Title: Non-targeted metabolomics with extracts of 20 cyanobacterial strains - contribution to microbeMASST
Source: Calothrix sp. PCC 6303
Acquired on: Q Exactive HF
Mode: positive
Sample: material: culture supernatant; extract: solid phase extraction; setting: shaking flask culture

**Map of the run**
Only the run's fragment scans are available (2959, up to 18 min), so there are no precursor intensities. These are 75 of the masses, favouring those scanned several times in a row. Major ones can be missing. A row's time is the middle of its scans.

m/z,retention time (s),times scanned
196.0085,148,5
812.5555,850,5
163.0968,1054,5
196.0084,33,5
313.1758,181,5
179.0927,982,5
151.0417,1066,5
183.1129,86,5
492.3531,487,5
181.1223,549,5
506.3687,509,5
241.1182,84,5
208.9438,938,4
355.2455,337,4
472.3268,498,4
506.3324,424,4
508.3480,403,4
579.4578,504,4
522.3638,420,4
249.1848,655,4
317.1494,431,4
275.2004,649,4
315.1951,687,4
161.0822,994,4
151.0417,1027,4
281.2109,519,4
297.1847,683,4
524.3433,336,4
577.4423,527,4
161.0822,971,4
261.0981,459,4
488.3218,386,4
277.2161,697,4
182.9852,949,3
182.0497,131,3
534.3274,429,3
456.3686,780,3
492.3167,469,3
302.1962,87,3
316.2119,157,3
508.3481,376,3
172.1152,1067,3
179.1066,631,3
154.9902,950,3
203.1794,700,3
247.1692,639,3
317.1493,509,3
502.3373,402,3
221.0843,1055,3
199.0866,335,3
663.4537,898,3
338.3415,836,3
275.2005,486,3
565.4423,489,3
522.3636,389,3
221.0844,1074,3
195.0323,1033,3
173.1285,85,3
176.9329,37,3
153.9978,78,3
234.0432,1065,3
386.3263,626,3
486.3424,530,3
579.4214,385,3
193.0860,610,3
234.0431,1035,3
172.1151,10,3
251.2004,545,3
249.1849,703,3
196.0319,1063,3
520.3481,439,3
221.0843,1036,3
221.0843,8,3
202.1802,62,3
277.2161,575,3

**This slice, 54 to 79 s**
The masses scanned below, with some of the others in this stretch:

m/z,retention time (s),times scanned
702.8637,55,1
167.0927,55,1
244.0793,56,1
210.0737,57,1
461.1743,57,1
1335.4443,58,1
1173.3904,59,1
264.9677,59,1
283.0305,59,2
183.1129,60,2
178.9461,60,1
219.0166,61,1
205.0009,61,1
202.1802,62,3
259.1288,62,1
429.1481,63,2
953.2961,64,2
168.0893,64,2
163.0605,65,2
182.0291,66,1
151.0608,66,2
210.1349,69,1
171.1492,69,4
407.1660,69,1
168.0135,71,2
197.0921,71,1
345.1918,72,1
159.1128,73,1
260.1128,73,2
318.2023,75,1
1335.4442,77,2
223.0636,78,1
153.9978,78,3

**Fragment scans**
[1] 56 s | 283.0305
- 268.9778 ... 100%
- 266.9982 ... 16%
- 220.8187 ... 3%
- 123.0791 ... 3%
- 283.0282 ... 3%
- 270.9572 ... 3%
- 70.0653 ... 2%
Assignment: Reads as inorganic or metal-containing ion.

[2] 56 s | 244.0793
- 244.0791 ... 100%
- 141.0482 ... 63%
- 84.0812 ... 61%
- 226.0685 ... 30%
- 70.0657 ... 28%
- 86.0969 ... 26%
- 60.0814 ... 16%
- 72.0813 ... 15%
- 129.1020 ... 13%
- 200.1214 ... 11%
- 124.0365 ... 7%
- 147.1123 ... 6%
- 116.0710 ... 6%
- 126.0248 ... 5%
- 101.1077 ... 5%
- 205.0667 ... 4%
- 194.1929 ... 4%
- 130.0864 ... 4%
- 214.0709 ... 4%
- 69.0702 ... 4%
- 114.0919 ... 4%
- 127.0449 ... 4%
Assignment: Tentative composition C8H15NNaO6+. The call may need more than this one scan.
Chance of each structure for C8H15NO6 [M+Na]+:
N-acetylglucosamine, CC(=O)NC1C(O)OC(CO)C(O)C1O 0.23
N-Acetyl-D-Mannosamine, CC(=O)NC(C=O)C(O)C(O)C(O)CO 0.05
CN(C=O)C1C(O)OC(CO)C(O)C1O 0.03
other 0.69
Peaks:
m/z 244.0791 C8H15NNaO6+ (precursor)
m/z 226.0685 C8H13NNaO5+ loss of H2O
m/z 130.0864 C6H12NO2+ loss of C2H3NaO4
m/z 124.0365 C4H7NNaO2+ loss of C4H8O4
m/z 116.0710 C5H10NO2+ loss of C3H5NaO4
m/z 114.0919 C6H12NO+ loss of C2H3NaO5
m/z 86.0969 C5H12N+ loss of C3H3NaO6
m/z 84.0812 C5H10N+ loss of C3H5NaO6
m/z 72.0813 C4H10N+ loss of C4H5NaO6
m/z 70.0657 C4H8N+ loss of C4H7NaO6
m/z 69.0702 C5H9+ loss of C3H6NNaO6
m/z 60.0814 C3H10N+ loss of C5H5NaO6

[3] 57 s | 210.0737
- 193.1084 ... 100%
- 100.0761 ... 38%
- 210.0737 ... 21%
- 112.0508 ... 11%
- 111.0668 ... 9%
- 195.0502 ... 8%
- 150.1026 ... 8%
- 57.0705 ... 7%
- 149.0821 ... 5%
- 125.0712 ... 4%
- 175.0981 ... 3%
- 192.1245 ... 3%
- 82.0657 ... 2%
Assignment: Composition C8H13NNaO4+; not identified further. Another ion of the same compound would help confirm this.

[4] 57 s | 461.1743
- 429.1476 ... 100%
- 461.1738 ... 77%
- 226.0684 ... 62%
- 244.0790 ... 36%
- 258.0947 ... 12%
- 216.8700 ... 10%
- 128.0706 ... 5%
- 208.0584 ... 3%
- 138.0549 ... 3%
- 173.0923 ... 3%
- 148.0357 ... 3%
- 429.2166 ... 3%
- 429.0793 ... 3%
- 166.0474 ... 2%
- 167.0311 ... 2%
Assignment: Tentatively COC1OC(CO)C(OC2OC(CO)C(O)C(O)C2NC(C)=O)C(O)C1NC(C)=O or a related isomer (C17H30N2O11, [M+Na]+).
Chance of each structure for C17H30N2O11 [M+Na]+:
COC1OC(CO)C(OC2OC(CO)C(O)C(O)C2NC(C)=O)C(O)C1NC(C)=O 0.14
alpha-GalNpAc-(1->3)-GalpNAc-OMe, COC1OC(CO)C(O)C(OC2OC(CO)C(O)C(O)C2NC(C)=O)C1NC(C)=O 0.12
COC1C(CO)OC(OC2C(CO)OC(O)C(NC(C)=O)C2O)C(NC(C)=O)C1O 0.03
other 0.71
Peaks:
m/z 461.1738 C17H30N2NaO11+ (precursor)
m/z 429.1476 C16H26N2NaO10+ loss of CH4O
m/z 258.0947 C9H17NNaO6+
m/z 244.0790 C8H15NNaO6+
m/z 226.0684 C8H13NNaO5+
m/z 128.0706 C6H10NO2+

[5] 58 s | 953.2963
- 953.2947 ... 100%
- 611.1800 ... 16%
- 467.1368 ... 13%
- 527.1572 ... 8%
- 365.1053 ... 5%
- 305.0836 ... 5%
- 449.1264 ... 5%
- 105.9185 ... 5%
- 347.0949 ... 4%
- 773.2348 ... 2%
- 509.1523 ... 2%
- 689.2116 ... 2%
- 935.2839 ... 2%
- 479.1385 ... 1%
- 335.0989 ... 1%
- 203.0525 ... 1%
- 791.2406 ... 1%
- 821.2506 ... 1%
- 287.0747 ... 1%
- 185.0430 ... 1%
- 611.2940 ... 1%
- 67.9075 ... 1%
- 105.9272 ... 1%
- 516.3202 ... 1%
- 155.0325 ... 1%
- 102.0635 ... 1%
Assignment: Tentative composition C34H58NaO29+.
Peaks:
m/z 953.2947 C34H58NaO29+ (precursor)
m/z 773.2348 C28H46NaO23+ loss of C6H12O6
m/z 689.2116 C24H42NaO21+
m/z 611.1800 C22H36NaO18+
m/z 509.1523 C20H29O15+
m/z 479.1385 C17H28NaO14+
m/z 467.1368 C16H28NaO14+
m/z 449.1264 C16H26NaO13+
m/z 365.1053 C12H22NaO11+
m/z 347.0949 C12H20NaO10+
m/z 335.0989 C13H19O10+
m/z 287.0747 C10H16NaO8+
m/z 203.0525 C6H12NaO6+
m/z 185.0430 C6H10NaO5+

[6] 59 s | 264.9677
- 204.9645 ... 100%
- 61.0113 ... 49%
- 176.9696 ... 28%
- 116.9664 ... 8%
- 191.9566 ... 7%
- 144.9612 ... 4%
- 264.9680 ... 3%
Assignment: Reads as inorganic or metal-containing ion.

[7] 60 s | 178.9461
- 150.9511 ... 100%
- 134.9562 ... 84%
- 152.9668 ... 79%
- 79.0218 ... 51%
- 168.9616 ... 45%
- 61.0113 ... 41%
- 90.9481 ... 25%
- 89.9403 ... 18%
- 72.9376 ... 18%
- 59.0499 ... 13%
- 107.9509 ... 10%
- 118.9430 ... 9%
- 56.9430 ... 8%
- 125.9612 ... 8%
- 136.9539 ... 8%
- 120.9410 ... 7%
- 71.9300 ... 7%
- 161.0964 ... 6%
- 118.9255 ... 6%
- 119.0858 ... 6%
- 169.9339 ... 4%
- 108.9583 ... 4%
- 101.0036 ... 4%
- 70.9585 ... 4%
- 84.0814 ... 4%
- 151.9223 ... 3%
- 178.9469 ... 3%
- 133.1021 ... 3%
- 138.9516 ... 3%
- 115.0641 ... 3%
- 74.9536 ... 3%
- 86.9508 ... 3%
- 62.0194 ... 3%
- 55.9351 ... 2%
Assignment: Reads as inorganic or metal-containing ion.

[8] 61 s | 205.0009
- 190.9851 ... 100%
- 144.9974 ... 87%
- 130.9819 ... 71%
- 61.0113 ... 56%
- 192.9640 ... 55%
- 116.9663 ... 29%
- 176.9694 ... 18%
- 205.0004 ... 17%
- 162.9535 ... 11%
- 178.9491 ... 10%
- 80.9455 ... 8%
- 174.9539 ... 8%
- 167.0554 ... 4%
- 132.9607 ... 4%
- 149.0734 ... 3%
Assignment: Reads as inorganic or metal-containing ion. This scan alone may not settle the call.

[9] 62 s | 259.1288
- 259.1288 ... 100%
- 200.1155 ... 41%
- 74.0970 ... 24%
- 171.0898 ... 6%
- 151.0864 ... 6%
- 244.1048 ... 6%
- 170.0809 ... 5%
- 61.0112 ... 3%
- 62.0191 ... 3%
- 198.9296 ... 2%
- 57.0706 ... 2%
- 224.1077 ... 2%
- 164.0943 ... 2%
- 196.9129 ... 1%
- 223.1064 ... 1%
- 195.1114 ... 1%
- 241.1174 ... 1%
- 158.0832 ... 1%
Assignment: C11H19N2O5+; most likely C11H18N2O5 as [M+H]+. No structure assigned. Likely class: Carboxylic acids and derivatives.
Chance of each structure for C11H18N2O5 [M+H]+:
aplysiapalythine C, CN=C1CC(O)(CO)CC(NCC(=O)O)=C1OC 0.21
CNC1=C(OC)C(=NCC(=O)O)CC(O)(CO)C1 (in silico) 0.03
other 0.76
Peaks:
m/z 259.1288 C11H19N2O5+ (precursor)
m/z 170.0809 C8H12NO3+ loss of C3H7NO2
m/z 151.0864 C8H11N2O+ loss of C3H8O4
m/z 74.0970 C4H12N+ loss of C7H7NO5

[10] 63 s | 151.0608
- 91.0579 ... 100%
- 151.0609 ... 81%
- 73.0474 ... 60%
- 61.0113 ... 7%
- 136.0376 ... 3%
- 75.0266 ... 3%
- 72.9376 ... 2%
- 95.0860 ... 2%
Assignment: Tentative composition C6H15S2+.
Chance of each structure for C6H15S2 [M]+:
CC[S+](CC)CCS (in silico) 0.20
other 0.80
Peaks:
m/z 151.0609 C6H15S2+ (precursor)
m/z 91.0579 C4H11S+ loss of C2H4S
m/z 61.0113 C2H5S+ loss of C4H10S

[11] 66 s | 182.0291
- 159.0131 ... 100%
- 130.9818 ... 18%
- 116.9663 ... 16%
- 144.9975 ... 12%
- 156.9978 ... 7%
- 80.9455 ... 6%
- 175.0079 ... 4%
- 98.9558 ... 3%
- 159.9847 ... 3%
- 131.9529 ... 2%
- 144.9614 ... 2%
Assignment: Reads as inorganic or metal-containing ion. This scan alone may not settle the call.

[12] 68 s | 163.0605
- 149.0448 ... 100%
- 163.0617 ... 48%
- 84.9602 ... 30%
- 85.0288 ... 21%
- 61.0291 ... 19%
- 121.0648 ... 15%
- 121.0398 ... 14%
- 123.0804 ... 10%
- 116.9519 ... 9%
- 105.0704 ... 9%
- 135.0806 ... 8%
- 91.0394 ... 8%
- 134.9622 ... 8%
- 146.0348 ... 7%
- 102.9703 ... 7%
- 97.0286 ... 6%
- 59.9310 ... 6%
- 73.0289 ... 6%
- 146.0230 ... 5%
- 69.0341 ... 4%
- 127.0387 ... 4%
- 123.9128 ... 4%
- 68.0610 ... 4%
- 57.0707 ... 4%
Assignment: Reads as siloxane background ion. This scan alone may not settle the call.

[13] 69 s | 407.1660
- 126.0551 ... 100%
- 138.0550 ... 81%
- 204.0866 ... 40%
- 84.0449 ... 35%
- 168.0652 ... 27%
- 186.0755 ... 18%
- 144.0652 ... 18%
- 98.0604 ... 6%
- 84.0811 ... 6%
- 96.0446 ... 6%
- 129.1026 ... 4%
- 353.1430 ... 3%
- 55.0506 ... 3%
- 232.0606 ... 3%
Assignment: Tentatively NAGOS-2, CC(=O)NC1C(O)OC(CO)C(OC2OC(CO)C(O)C(O)C2NC(C)=O)C1O (C16H28N2O11, [M+H-H2O]+).
Chance of each structure for C16H28N2O11 [M+H-H2O]+:
NAGOS-2, CC(=O)NC1C(O)OC(CO)C(OC2OC(CO)C(O)C(O)C2NC(C)=O)C1O 0.69
GlcpNAc-(1->3)-GalpNAc, CC(=O)NC1C(OC2C(O)C(CO)OC(O)C2NC(C)=O)OC(CO)C(O)C1O 0.07
CC(=O)NC1C(O)OC(COC2OC(CO)C(O)C(O)C2NC(C)=O)C(O)C1O 0.03
other 0.21
Peaks:
m/z 204.0866 C8H14NO5+
m/z 186.0755 C8H12NO4+
m/z 168.0652 C8H10NO3+
m/z 144.0652 C6H10NO3+
m/z 138.0550 C7H8NO2+
m/z 126.0551 C6H8NO2+
m/z 98.0604 C5H8NO+
m/z 96.0446 C5H6NO+
m/z 84.0811 C5H10N+
m/z 84.0449 C4H6NO+

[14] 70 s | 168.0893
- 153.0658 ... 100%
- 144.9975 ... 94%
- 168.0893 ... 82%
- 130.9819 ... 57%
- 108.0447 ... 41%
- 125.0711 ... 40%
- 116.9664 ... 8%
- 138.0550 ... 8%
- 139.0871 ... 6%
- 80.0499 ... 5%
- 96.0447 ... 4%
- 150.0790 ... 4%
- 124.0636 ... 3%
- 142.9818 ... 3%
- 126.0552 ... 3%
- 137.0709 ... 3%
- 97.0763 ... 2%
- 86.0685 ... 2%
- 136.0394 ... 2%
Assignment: Fragments with one fitting formula: 153.0658 C7H9N2O2+, 139.0871 C7H11N2O+, 138.0550 C7H8NO2+, 125.0711 C6H9N2O+, 108.0447 C6H6NO+.

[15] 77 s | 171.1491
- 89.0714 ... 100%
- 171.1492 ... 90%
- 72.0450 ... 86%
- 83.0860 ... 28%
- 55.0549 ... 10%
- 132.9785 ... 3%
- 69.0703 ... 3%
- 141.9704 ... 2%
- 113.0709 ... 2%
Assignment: C9H19N2O+; most likely C9H18N2O as [M+H]+. No structure assigned.
Chance of each structure for C9H18N2O [M+H]+:
3-Cyclohexyl-1,1-dimethylurea, CN(C)C(=O)NC1CCCCC1 0.28
other 0.72
Peaks:
m/z 171.1492 C9H19N2O+ (precursor)
m/z 89.0714 C3H9N2O+ loss of C6H10
m/z 83.0860 C6H11+ loss of C3H8N2O
m/z 72.0450 C3H6NO+ loss of C6H13N
m/z 55.0549 C4H7+ loss of C5H12N2O

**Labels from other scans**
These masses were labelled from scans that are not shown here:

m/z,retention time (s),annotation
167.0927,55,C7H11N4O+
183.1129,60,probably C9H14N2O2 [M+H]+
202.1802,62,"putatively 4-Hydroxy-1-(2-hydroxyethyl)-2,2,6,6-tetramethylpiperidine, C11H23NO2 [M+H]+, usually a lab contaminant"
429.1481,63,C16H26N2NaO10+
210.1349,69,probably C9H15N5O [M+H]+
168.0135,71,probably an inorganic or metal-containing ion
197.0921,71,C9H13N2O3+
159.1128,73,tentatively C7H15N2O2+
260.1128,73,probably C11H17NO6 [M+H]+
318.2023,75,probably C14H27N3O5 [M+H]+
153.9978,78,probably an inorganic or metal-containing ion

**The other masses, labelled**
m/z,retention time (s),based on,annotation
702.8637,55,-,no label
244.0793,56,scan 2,tentatively C8H15NNaO6+
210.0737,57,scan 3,probably C8H13NNaO4+
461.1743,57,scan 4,"tentatively COC1OC(CO)C(OC2OC(CO)C(O)C(O)C2NC(C)=O)C(O)C1NC(C)=O or an isomer, C17H30N2O11 [M+Na]+"
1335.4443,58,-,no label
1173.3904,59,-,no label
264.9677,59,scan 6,probably an inorganic or metal-containing ion
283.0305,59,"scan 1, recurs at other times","probably an inorganic or metal-containing ion (perhaps background, or a peak's tail)"
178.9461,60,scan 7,probably an inorganic or metal-containing ion
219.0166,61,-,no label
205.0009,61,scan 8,probably an inorganic or metal-containing ion
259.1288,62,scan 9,probably C11H18N2O5 [M+H]+
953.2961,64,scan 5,tentatively C34H58NaO29+
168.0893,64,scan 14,no label
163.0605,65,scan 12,probably a siloxane background ion
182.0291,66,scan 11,probably an inorganic or metal-containing ion
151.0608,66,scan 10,tentatively C6H15S2+
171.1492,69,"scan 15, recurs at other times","probably C9H18N2O [M+H]+ (perhaps background, or a peak's tail)"
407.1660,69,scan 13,"tentatively NAGOS-2, C16H28N2O11 [M+H-H2O]+"
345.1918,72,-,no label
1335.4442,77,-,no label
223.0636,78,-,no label